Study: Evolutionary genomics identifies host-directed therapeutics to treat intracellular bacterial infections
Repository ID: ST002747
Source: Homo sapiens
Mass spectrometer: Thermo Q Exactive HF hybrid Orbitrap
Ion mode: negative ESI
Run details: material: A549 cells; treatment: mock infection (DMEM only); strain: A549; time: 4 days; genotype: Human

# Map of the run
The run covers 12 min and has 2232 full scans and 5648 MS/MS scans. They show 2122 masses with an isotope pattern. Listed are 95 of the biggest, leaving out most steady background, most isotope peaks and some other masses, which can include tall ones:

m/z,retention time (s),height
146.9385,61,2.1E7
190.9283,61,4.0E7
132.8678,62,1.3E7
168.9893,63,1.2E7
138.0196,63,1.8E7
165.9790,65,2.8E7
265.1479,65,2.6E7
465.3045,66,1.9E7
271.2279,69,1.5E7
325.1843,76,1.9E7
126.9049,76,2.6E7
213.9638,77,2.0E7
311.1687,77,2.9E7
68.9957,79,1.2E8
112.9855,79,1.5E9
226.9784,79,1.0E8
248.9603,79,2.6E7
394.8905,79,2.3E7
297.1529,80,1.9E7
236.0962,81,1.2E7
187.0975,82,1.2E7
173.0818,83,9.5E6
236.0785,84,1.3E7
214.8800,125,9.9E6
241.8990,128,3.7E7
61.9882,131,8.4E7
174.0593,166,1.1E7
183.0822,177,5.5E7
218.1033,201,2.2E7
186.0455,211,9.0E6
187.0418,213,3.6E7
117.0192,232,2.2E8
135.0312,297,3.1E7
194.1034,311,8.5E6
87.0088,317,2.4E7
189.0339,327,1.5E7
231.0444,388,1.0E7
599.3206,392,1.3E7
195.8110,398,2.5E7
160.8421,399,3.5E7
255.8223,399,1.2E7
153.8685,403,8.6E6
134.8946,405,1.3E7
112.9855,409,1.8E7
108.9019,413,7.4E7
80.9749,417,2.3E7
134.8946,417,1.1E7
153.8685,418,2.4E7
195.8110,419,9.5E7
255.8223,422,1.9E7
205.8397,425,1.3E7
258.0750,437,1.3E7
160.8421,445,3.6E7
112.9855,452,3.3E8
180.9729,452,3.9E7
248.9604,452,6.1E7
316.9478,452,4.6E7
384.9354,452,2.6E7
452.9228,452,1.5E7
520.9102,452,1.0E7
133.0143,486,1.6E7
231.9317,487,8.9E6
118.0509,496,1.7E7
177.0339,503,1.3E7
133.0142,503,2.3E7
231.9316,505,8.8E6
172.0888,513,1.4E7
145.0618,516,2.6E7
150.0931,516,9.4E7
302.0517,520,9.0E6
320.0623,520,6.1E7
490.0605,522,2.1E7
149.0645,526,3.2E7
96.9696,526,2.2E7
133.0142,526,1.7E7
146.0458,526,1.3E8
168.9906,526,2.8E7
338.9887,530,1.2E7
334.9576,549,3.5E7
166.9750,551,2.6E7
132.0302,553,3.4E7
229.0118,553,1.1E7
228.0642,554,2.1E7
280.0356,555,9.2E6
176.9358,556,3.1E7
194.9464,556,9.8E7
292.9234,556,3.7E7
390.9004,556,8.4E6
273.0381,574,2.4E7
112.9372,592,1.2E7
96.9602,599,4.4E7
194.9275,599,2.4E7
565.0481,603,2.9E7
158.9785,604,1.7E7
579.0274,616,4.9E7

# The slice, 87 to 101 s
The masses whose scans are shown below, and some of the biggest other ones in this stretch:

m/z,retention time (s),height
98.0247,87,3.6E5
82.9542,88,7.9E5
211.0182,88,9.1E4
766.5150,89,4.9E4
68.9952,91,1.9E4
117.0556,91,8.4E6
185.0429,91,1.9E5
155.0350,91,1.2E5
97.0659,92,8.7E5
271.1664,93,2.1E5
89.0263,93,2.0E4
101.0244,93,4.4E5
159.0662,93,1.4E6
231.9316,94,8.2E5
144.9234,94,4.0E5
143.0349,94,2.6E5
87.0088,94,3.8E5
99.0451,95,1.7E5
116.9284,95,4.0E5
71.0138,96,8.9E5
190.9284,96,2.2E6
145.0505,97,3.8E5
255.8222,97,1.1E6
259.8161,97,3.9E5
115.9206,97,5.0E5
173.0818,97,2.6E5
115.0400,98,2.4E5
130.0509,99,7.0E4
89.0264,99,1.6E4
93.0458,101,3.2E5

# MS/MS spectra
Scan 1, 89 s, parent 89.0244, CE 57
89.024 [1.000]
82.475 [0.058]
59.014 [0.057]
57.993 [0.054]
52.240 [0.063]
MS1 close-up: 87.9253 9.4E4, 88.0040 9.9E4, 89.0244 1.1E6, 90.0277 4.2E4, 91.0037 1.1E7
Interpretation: The ion is C3H5O3-. This scan alone may not settle the call.

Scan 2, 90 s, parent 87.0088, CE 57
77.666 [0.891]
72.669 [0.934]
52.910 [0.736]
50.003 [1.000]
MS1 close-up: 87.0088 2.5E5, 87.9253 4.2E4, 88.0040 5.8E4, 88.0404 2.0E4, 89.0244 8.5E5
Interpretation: Best ion formula, uncertain: C3H3O3-. This scan alone may not settle the call. Some main peaks are unassigned, so the spectrum may be mixed.

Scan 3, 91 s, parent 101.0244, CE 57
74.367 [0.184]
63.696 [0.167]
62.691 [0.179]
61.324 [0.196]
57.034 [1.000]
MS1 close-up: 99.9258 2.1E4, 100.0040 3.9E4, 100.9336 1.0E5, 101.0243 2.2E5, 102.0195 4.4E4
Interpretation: C4H5O3-; most likely C4H6O3 as [M-H]-. No structure assigned. This scan alone may not settle the call.
Chance of each structure for C4H6O3 [M-H]-:
- Acetoacetic acid, CC(=O)CC(=O)O, p=25%
- Succinic acid semialdehyde, O=CCCC(=O)O, p=7%
- buta-1,3-diene-1,1,4-triol, OC=CC=C(O)O, p=5%
- not listed, p=63%
Peak assignments:
- 57.034: C3H5O- loss of CO2

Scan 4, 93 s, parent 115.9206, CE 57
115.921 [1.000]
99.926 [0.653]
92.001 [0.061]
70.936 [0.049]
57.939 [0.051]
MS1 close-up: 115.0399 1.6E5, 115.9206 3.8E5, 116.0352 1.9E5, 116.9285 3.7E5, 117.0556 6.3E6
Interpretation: Likely inorganic or metal-containing ion.

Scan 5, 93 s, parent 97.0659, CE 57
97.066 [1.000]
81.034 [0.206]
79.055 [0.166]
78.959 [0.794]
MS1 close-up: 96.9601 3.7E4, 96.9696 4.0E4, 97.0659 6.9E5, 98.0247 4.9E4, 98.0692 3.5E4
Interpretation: The ion is C6H9O-. This scan alone may not settle the call.

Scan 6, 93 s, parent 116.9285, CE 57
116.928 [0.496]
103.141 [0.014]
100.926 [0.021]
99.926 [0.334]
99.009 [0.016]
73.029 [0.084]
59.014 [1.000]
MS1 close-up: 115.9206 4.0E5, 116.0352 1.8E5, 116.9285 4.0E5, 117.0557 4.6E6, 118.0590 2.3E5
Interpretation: No formula scored well. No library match. The spectrum may be mixed.

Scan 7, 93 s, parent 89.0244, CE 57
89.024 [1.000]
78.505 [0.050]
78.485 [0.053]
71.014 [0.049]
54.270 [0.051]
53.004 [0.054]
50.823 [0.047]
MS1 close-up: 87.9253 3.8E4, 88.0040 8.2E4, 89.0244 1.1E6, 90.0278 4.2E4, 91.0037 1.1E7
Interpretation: The ion is C3H5O3-. Another ion of the same compound would help confirm this.

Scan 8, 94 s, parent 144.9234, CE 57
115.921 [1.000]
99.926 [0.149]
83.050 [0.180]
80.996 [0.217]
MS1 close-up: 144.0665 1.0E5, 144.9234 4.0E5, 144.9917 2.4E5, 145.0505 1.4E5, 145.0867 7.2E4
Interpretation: Likely inorganic or metal-containing ion. This scan alone may not settle the call. The spectrum may be mixed.

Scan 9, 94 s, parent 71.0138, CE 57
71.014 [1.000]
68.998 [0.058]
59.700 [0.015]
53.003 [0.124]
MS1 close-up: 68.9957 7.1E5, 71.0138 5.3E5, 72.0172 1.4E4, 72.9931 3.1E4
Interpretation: C3H3O2-; most likely C3H4O2 as [M-H]-. No structure assigned.
Chance of each structure for C3H4O2 [M-H]-:
- Acrylic acid, C=CC(=O)O, p=43%
- Malondialdehyde, O=CCC=O, p=11%
- 2-Hydroxyprop-2-enal, C=C(O)C=O, p=9%
- cycloprop-2-ene-1,2-diol, OC1=CC1O, p=7%
- 3-methylideneoxiran-2-ol, C=C1OC1O, p=5%
- not listed, p=25%
Peak assignments:
- 53.003: C3HO- loss of H2O
- 71.014: C3H3O2- precursor

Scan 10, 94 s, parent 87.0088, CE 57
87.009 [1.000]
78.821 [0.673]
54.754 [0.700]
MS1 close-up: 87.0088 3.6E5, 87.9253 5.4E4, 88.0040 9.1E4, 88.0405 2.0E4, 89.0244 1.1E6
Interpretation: Best ion formula, uncertain: C3H3O3-. This scan alone may not settle the call. Some main peaks are unassigned, so the spectrum may be mixed.

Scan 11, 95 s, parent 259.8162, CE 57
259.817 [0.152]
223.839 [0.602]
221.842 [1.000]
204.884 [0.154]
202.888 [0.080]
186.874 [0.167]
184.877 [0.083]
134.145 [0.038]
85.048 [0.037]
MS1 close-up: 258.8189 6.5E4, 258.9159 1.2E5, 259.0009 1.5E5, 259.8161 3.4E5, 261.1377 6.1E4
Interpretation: Likely inorganic or metal-containing ion.

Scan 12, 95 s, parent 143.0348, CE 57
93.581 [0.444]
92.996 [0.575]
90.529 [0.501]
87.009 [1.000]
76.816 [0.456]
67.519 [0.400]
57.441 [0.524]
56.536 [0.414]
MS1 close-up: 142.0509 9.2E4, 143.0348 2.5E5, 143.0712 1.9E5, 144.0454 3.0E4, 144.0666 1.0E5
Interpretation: The ion is C6H7O4-. This scan alone may not settle the call. Some main peaks are unassigned, so the spectrum may be mixed. The spectrum may be mixed.

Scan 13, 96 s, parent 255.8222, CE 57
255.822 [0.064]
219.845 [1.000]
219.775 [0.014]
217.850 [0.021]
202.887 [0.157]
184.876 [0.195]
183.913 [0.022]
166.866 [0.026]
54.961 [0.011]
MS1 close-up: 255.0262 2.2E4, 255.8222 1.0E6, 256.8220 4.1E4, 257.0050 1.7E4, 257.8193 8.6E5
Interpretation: Likely inorganic or metal-containing ion.

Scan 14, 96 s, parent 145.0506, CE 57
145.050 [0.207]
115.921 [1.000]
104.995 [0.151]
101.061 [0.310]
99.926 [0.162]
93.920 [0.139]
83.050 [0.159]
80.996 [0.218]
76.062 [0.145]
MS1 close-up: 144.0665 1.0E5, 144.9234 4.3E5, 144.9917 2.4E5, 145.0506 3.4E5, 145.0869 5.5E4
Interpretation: The ion is C6H9O4-. Some main peaks are unassigned, so the spectrum may be mixed. The spectrum may be mixed.

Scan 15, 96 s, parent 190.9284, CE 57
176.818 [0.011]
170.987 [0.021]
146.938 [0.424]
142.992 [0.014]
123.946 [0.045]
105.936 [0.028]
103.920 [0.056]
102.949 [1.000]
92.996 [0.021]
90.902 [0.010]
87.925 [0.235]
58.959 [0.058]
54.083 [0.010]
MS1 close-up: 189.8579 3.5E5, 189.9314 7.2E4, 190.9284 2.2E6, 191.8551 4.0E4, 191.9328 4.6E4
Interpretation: Likely inorganic or metal-containing ion.

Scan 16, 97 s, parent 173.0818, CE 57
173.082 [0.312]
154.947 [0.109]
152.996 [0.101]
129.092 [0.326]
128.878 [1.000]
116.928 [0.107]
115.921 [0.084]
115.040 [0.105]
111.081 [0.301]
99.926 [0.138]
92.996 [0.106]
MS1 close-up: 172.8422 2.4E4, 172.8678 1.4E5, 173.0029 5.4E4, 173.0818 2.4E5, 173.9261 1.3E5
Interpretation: C8H13O4-; most likely C8H14O4 as [M-H]-. No structure assigned. Some main peaks are unassigned, so the spectrum may be mixed. The spectrum may be mixed.

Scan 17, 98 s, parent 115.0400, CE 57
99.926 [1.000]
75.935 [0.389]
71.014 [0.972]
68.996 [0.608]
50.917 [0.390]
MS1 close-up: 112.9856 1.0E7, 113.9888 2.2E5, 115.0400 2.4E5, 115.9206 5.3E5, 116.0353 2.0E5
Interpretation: C5H7O3-; most likely C5H8O3 as [M-H]-. No structure assigned. Some main peaks are unassigned, so the spectrum may be mixed.

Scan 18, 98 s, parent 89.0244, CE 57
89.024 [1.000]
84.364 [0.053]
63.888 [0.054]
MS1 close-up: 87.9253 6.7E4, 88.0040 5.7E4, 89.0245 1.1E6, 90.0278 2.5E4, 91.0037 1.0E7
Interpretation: Best ion formula, uncertain: C3H5O3-. This scan alone may not settle the call.

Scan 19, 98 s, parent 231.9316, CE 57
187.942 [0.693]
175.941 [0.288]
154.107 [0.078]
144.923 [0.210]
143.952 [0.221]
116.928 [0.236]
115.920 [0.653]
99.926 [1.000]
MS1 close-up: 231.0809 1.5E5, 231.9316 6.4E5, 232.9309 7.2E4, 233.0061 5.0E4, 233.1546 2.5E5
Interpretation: Likely inorganic or metal-containing ion.

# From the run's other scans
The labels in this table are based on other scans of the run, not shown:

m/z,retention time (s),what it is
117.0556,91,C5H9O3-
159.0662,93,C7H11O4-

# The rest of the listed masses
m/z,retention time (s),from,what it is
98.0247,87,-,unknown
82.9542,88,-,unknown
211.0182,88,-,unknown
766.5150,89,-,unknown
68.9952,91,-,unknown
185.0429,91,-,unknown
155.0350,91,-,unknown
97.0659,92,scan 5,probably C6H9O-
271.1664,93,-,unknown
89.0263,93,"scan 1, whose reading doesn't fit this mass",unknown
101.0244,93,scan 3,probably C4H6O3 [M-H]-
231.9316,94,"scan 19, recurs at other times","probably an inorganic or metal-containing ion (perhaps background, or a peak's tail)"
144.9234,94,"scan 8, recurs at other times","probably an inorganic or metal-containing ion (perhaps background, or a peak's tail)"
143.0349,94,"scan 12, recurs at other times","probably C6H7O4- (the spectrum may be mixed) (perhaps background, or a peak's tail)"
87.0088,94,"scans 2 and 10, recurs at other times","tentatively C3H3O3- (the spectrum may be mixed) (perhaps background, or a peak's tail)"
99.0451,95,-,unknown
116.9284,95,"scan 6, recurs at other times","unknown (perhaps background, or a peak's tail)"
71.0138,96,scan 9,probably C3H4O2 [M-H]-
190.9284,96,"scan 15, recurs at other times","probably an inorganic or metal-containing ion (perhaps background, or a peak's tail)"
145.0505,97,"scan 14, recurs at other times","probably C6H9O4- (the spectrum may be mixed) (perhaps background, or a peak's tail)"
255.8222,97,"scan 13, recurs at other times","probably an inorganic or metal-containing ion (perhaps background, or a peak's tail)"
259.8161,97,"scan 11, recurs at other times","probably an inorganic or metal-containing ion (perhaps background, or a peak's tail)"
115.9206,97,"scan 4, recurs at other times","probably an inorganic or metal-containing ion (perhaps background, or a peak's tail)"
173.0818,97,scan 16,probably C8H14O4 [M-H]- (the spectrum may be mixed)
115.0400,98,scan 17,probably C5H8O3 [M-H]- (the spectrum may be mixed)
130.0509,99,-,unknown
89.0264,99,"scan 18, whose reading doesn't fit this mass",unknown
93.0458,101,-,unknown